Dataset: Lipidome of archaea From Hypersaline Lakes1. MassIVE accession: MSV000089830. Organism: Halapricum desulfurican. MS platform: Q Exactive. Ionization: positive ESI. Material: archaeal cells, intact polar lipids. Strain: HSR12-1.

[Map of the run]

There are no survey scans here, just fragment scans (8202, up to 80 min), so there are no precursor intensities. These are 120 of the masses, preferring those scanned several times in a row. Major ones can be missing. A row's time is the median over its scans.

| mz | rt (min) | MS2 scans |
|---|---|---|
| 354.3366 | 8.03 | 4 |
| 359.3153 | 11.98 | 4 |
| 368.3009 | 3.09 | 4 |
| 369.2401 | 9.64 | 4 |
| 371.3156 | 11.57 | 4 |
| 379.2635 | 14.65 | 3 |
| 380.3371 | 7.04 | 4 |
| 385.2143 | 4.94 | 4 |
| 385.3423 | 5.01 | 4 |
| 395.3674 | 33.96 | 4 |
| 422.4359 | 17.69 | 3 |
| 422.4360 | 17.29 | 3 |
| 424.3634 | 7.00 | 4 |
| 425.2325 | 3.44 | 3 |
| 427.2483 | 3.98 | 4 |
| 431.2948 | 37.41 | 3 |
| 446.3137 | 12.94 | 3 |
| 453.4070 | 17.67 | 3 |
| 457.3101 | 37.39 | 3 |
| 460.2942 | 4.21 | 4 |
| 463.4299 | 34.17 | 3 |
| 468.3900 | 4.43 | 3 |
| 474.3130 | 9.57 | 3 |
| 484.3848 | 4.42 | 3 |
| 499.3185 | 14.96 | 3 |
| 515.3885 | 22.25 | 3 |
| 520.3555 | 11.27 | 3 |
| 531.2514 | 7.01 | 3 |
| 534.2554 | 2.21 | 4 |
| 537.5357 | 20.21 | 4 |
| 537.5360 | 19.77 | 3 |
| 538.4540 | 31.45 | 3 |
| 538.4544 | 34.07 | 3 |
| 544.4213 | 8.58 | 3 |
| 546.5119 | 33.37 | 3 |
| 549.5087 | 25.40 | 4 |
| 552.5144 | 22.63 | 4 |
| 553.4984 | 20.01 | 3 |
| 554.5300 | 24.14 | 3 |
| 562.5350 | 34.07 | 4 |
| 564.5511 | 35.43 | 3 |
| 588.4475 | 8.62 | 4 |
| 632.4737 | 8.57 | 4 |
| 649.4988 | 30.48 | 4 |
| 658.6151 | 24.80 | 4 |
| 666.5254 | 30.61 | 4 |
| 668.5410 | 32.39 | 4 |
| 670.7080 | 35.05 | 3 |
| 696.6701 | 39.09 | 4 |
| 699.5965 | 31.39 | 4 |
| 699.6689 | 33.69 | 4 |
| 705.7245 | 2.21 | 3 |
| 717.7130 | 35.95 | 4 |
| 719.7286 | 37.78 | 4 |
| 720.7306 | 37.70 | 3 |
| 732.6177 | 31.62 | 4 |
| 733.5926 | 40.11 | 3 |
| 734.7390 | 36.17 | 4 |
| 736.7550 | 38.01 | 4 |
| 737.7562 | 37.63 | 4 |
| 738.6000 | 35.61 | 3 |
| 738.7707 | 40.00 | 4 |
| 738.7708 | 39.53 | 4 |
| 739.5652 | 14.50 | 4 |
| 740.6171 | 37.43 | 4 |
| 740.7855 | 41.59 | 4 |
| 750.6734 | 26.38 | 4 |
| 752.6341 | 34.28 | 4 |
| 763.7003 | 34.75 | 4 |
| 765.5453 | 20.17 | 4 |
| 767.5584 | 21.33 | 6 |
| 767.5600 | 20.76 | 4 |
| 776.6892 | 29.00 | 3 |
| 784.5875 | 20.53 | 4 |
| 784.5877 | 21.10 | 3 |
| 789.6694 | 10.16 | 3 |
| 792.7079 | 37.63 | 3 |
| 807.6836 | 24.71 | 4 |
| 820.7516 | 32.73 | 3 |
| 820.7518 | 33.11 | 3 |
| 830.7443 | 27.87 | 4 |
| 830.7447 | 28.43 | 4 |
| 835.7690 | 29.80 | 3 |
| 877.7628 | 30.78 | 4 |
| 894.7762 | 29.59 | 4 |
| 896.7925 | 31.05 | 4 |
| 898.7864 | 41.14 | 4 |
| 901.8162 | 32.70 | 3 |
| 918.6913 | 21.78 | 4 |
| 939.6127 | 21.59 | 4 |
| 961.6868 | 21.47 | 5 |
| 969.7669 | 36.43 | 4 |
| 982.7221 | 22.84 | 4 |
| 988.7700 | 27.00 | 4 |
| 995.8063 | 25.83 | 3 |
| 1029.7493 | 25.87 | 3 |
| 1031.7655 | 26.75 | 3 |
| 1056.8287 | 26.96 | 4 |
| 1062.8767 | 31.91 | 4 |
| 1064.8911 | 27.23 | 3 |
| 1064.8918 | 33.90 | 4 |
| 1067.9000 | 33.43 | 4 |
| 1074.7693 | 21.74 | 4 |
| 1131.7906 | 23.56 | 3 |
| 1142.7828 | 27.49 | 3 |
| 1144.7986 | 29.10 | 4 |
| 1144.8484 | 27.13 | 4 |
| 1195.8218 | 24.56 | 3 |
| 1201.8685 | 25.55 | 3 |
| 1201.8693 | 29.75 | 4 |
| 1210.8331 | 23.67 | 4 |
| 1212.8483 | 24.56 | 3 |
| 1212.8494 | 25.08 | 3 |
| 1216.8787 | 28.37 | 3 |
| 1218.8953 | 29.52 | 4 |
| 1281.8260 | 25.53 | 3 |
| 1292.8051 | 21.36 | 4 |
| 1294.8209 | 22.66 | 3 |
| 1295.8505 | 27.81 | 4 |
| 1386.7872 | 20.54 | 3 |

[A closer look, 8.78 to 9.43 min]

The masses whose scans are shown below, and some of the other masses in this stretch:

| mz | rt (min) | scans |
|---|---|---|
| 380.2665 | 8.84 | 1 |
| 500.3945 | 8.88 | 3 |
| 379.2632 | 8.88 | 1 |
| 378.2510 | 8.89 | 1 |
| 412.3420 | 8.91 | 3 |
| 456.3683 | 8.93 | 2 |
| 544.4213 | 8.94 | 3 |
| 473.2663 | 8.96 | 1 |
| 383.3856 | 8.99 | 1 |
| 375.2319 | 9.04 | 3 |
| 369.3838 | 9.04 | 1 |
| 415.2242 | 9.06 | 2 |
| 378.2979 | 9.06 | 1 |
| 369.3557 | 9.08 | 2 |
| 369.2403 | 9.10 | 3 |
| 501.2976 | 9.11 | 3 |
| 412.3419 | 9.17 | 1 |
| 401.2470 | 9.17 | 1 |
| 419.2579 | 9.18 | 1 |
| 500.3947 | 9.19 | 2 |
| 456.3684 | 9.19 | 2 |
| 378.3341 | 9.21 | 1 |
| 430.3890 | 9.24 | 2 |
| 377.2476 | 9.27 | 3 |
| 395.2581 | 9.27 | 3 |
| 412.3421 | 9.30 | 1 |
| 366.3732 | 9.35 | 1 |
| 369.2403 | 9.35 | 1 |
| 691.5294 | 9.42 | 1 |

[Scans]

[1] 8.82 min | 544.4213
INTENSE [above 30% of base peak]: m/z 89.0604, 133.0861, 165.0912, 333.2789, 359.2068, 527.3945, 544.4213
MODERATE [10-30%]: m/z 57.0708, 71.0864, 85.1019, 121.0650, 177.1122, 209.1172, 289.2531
Ion C30H58NO7+, likely [M+NH4]+ of C30H54O7; structure open. Confidence 0.96. Class: Benzene and substituted derivatives.
Peak formulas, by exact mass: 544.4213 precursor; 289.2531 C20H33O+; 165.0912 C10H13O2+; 121.0650 C8H9O+; 85.1019 C6H13+; 71.0864 C5H11+; 57.0708 C4H9+

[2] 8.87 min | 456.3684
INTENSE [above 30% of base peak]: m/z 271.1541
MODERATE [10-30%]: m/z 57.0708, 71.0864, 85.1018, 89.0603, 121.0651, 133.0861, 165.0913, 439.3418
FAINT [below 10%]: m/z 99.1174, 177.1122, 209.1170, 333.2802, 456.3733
Ion C26H50NO5+, likely [M+NH4]+ of C26H46O5; structure open.

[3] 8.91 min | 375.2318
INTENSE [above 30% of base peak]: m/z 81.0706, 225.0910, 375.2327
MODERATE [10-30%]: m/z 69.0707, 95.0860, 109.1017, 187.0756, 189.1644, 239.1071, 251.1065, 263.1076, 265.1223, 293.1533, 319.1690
Tentative composition C26H31O2+. Confidence 0.78.
Peak formulas, by exact mass: 375.2327 precursor; 263.1076 C18H15O2+ (C8H16 lost); 239.1071 C16H15O2+ (C10H16 lost); 189.1644 C14H21+ (C12H10O2 lost); 187.0756 C12H11O2+ (C14H20 lost); 109.1017 C8H13+; 95.0860 C7H11+; 81.0706 C6H9+; 69.0707 C5H9+

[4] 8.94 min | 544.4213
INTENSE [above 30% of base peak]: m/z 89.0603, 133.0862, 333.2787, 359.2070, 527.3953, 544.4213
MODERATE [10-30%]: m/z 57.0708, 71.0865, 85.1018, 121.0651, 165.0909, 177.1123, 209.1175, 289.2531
Ion C30H58NO7+, likely [M+NH4]+ of C30H54O7; structure open. Confidence 0.95. Class: Benzene and substituted derivatives.
Peak formulas, by exact mass: 544.4213 precursor; 527.3953 C30H55O7+ (NH3 lost); 289.2531 C20H33O+; 209.1175 C12H17O3+; 165.0909 C10H13O2+; 121.0651 C8H9O+; 85.1018 C6H13+; 71.0865 C5H11+; 57.0708 C4H9+

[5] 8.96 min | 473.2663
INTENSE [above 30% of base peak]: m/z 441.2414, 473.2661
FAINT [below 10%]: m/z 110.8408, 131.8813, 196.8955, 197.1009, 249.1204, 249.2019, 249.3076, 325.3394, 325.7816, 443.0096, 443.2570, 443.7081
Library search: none. Formula: undetermined. Neutral losses: CH2O to 443.2570, CH4O to 441.2414.

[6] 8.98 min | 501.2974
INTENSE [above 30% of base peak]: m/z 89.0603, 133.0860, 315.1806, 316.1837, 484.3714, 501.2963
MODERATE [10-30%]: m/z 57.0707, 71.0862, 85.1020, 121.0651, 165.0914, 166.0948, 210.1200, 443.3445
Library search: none. Formula: undetermined. By mass alone: 121.0651 C8H9O+, 89.0603 C4H9O2+, 85.1020 C6H13+, 71.0862 C5H11+. Possible markers: 89.0603 (polyethylene glycol unit).

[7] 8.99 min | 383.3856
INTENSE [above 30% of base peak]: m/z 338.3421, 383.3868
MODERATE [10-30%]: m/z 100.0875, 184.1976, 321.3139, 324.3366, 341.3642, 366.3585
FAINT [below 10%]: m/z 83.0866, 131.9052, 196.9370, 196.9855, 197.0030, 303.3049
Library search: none. Formula: undetermined. By mass alone: 100.0875 C4H10N3+.

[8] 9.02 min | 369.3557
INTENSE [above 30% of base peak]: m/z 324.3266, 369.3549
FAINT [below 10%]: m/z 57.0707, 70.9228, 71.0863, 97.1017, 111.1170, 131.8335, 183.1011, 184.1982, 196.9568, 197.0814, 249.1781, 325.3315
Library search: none. Formula: undetermined. By mass alone: 111.1170 C8H15+, 97.1017 C7H13+, 71.0863 C5H11+.

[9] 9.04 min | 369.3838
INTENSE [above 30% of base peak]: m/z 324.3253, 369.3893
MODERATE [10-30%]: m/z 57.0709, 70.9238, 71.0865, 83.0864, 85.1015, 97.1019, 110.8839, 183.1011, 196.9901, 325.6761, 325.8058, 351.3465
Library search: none. Formula: undetermined. By mass alone: 97.1019 C7H13+, 85.1015 C6H13+, 83.0864 C6H11+.

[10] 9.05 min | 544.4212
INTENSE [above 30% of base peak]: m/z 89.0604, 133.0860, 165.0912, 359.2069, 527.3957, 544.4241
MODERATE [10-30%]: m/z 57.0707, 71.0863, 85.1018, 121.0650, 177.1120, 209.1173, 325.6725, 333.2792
Ion C30H58NO7+, likely [M+NH4]+ of C30H54O7; structure open. Confidence 0.92.
Peak formulas, by exact mass: 544.4241 precursor; 527.3957 C30H55O7+ (NH3 lost); 209.1173 C12H17O3+; 165.0912 C10H13O2+; 121.0650 C8H9O+; 85.1018 C6H13+; 71.0863 C5H11+; 57.0707 C4H9+

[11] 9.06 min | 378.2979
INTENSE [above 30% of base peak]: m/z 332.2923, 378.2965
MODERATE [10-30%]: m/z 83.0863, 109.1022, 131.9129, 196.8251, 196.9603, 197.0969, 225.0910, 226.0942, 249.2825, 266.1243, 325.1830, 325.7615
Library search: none. Formula: undetermined. By mass alone: 109.1022 C8H13+, 83.0863 C6H11+.

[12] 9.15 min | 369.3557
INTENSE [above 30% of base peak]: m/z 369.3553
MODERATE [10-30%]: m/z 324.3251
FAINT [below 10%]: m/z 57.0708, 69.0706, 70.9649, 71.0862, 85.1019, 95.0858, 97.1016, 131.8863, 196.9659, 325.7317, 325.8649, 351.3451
Tentative composition C23H46NO2+. What was isolated is the M+1 isotope of that ion.

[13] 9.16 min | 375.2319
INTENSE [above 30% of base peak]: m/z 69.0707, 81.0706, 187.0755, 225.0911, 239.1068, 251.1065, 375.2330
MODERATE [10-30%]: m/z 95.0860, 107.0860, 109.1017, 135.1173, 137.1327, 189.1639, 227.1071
Tentative composition C26H31O2+. Confidence 0.78.
Peak formulas, by exact mass: 375.2330 precursor; 227.1071 C15H15O2+ (C11H16 lost); 225.0911 C15H13O2+ (C11H18 lost); 189.1639 C14H21+ (C12H10O2 lost); 187.0755 C12H11O2+ (C14H20 lost); 137.1327 C10H17+; 135.1173 C10H15+; 109.1017 C8H13+; 107.0860 C8H11+; 95.0860 C7H11+; 81.0706 C6H9+; 69.0707 C5H9+

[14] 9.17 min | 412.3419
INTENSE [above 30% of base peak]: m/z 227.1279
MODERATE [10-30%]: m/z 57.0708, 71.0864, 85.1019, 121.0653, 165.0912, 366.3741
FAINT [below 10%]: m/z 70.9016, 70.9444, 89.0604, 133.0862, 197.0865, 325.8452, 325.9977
Ion C24H46NO4+, likely [M+NH4]+ of C24H42O4; structure open. Confidence 0.91.
Peak formulas, by exact mass: 227.1279 C12H19O4+ (C12H27N lost); 165.0912 C10H13O2+; 121.0653 C8H9O+; 85.1019 C6H13+; 71.0864 C5H11+; 57.0708 C4H9+
Chance of each structure for C24H42O4 [M+NH4]+: 2-[2-(2-dodecoxyethoxy)ethoxy]ethoxybenzene, CCCCCCCCCCCCOCCOCCOCCOc1ccccc1 (12%); 2-[2-[2-(4-dodecylphenoxy)ethoxy]ethoxy]ethanol, CCCCCCCCCCCCc1ccc(OCCOCCOCCO)cc1 (3%); other (85%)

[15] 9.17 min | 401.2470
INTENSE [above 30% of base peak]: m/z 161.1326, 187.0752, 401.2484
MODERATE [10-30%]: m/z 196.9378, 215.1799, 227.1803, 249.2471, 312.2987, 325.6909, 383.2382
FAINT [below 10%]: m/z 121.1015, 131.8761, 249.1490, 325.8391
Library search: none. Formula: undetermined. Neutral losses: H2O to 383.2382. By mass alone: 121.1015 C9H13+.

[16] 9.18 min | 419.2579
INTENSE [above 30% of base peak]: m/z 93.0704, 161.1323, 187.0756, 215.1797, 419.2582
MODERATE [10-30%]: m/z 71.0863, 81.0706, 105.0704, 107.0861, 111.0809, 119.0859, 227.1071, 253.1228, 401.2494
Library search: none. Formula: undetermined. Neutral losses: H2O to 401.2494. By mass alone: 119.0859 C9H11+, 111.0809 C7H11O+, 107.0861 C8H11+, 105.0704 C8H9+, 93.0704 C7H9+, 81.0706 C6H9+, 71.0863 C5H11+.

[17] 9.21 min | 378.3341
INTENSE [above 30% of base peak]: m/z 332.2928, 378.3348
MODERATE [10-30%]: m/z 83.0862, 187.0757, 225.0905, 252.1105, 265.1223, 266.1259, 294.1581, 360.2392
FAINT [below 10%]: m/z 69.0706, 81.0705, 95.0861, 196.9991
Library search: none. Formula: undetermined. Neutral losses: C2H6O to 332.2928. By mass alone: 95.0861 C7H11+, 83.0862 C6H11+, 81.0705 C6H9+, 69.0706 C5H9+.

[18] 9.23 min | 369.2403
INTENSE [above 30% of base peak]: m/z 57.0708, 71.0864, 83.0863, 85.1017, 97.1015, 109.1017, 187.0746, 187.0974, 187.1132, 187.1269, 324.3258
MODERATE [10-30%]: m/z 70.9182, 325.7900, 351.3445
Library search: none. Formula: undetermined. By mass alone: 109.1017 C8H13+, 97.1015 C7H13+, 85.1017 C6H13+, 83.0863 C6H11+, 71.0864 C5H11+.

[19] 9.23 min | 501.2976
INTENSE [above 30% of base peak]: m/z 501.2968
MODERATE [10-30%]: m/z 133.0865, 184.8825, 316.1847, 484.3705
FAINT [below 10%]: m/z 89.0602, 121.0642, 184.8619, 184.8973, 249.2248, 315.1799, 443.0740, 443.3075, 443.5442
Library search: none. Formula: undetermined. By mass alone: 133.0865 C6H13O3+, 89.0602 C4H9O2+. Possible markers: 133.0865 (polyethylene glycol unit), 89.0602 (polyethylene glycol unit).

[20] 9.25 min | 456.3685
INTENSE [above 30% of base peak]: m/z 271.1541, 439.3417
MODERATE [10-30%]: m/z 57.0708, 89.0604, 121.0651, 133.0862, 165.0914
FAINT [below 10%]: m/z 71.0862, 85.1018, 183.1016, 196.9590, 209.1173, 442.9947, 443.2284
Ion C26H50NO5+, likely [M+NH4]+ of C26H46O5; structure open.

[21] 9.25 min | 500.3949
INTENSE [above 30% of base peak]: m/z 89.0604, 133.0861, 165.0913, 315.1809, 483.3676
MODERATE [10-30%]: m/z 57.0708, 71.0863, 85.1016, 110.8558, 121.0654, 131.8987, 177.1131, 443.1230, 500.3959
Ion C28H54NO6+, likely [M+NH4]+ of C28H50O6; structure open. Confidence 0.90. Class: Benzene and substituted derivatives.
Peak formulas, by exact mass: 500.3959 precursor; 315.1809 C16H27O6+ (C12H27N lost); 165.0913 C10H13O2+; 121.0654 C8H9O+; 85.1016 C6H13+; 71.0863 C5H11+; 57.0708 C4H9+
Chance of each structure for C28H50O6 [M+NH4]+: CCCCCCCCCCCCc1ccc(OCCOCCOCCOCCOCCO)cc1 (17%); CCCCCCCCCC(C)(C)c1ccc(OCCOCCOCCOCCOCCO)cc1 (in silico) (5%); other (78%)

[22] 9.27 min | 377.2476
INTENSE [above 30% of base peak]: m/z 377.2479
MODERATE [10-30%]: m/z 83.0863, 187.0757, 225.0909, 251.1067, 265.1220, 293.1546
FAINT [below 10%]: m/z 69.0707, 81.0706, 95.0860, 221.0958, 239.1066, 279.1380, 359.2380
Tentative composition C26H33O2+. Confidence 0.52.
Peak formulas, by exact mass: 377.2479 precursor; 359.2380 C26H31O+ (H2O lost); 293.1546 C20H21O2+ (C6H12 lost); 187.0757 C12H11O2+ (C14H22 lost); 95.0860 C7H11+; 83.0863 C6H11+; 81.0706 C6H9+; 69.0707 C5H9+
Chance of each structure for C26H32O2 [M+H]+: CC(C)=CCCC(C)=CCCC(C)=CCC1=C(C)C(=O)c2ccccc2C1=O (38%); CC(C)=CCCC(C)=CCCC1(C)C=Cc2c(C)c(O)c3ccccc3c2O1 (8%); other (54%)

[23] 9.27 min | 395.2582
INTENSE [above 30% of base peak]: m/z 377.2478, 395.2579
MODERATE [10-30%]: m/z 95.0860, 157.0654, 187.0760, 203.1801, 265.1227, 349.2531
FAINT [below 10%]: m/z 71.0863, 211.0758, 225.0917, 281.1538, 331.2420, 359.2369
The ion is C26H35O3+.

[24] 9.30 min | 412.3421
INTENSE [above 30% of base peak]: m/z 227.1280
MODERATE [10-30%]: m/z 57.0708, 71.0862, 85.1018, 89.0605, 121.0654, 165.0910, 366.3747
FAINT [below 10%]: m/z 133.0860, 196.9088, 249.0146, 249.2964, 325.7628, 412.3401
Ion C24H46NO4+, likely [M+NH4]+ of C24H42O4; structure open. This scan alone may not settle the call. Confidence 0.82.
Peak formulas, by exact mass: 412.3401 precursor; 227.1280 C12H19O4+ (C12H27N lost); 165.0910 C10H13O2+; 121.0654 C8H9O+; 85.1018 C6H13+; 71.0862 C5H11+; 57.0708 C4H9+
Chance of each structure for C24H42O4 [M+NH4]+: 2-[2-(2-dodecoxyethoxy)ethoxy]ethoxybenzene, CCCCCCCCCCCCOCCOCCOCCOc1ccccc1 (21%); other (79%)

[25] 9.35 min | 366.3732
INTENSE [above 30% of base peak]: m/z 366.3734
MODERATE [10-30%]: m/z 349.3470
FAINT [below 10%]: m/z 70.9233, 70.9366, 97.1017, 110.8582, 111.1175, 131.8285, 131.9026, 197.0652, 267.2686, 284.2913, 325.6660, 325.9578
The ion is C24H48NO+.

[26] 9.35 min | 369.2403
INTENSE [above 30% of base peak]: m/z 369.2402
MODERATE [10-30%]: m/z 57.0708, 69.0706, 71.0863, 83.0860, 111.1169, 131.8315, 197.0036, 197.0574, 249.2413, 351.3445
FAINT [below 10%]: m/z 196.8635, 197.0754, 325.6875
The ion is C19H38KO4+. This ion alone may not settle the call.

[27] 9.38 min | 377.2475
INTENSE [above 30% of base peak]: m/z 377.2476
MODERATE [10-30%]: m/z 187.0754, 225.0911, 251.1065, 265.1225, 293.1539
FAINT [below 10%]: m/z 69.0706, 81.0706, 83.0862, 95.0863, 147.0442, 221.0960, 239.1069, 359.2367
Tentative composition C26H33O2+. Confidence 0.52.
Peak formulas, by exact mass: 377.2476 precursor; 239.1069 C16H15O2+ (C10H18 lost); 225.0911 C15H13O2+ (C11H20 lost); 187.0754 C12H11O2+ (C14H22 lost); 147.0442 C9H7O2+; 95.0863 C7H11+; 83.0862 C6H11+; 81.0706 C6H9+; 69.0706 C5H9+
Chance of each structure for C26H32O2 [M+H]+: CC(C)=CCCC(C)=CCCC(C)=CCC1=C(C)C(=O)c2ccccc2C1=O (38%); CC(C)=CCCC(C)=CCCC1(C)C=Cc2c(C)c(O)c3ccccc3c2O1 (8%); other (54%)

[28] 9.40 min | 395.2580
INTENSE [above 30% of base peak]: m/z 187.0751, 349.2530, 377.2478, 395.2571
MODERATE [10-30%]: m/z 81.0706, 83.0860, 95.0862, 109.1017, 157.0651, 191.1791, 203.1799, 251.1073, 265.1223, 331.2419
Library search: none. Formula: undetermined. Neutral losses: H2O to 377.2478, CH2O2 to 349.2530, CH2O2 + H2O to 331.2419. By mass alone: 157.0651 C11H9O+, 109.1017 C8H13+, 95.0862 C7H11+, 83.0860 C6H11+, 81.0706 C6H9+.

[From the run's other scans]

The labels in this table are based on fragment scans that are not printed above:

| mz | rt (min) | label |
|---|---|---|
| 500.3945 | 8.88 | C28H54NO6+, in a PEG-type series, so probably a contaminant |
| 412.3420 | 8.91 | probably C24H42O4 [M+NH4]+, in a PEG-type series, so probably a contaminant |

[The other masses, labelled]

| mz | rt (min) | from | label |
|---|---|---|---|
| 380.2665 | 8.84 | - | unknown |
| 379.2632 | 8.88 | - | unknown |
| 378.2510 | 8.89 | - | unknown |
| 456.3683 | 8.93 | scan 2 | probably C26H46O5 [M+NH4]+, in a PEG-type series, so probably a contaminant |
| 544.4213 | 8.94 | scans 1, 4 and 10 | probably C30H54O7 [M+NH4]+, in a PEG-type series, so probably a contaminant |
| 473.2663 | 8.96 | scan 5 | unknown |
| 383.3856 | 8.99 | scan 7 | unknown |
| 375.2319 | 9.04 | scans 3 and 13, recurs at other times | tentatively C26H31O2+ (perhaps background, or a peak's tail) |
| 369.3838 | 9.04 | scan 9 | unknown |
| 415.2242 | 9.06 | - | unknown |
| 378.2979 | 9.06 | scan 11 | unknown |
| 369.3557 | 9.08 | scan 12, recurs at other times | perhaps an isotope peak of C23H46NO2+ (perhaps background, or a peak's tail) |
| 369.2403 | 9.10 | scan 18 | unknown |
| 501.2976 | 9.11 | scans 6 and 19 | unknown |
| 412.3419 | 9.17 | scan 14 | probably C24H42O4 [M+NH4]+, in a PEG-type series, so probably a contaminant |
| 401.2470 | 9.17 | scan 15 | unknown |
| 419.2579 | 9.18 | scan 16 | unknown |
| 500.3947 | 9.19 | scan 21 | probably C28H50O6 [M+NH4]+, in a PEG-type series, so probably a contaminant |
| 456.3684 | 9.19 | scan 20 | probably C26H46O5 [M+NH4]+, in a PEG-type series, so probably a contaminant |
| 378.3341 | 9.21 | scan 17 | unknown |
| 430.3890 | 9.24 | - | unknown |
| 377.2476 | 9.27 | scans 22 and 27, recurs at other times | tentatively C26H33O2+ (perhaps background, or a peak's tail) |
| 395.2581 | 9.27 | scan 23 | probably C26H35O3+ |
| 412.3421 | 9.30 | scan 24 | probably C24H42O4 [M+NH4]+, in a PEG-type series, so probably a contaminant |
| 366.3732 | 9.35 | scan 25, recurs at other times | probably C24H48NO+ (perhaps background, or a peak's tail) |
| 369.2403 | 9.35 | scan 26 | probably C19H38KO4+ |
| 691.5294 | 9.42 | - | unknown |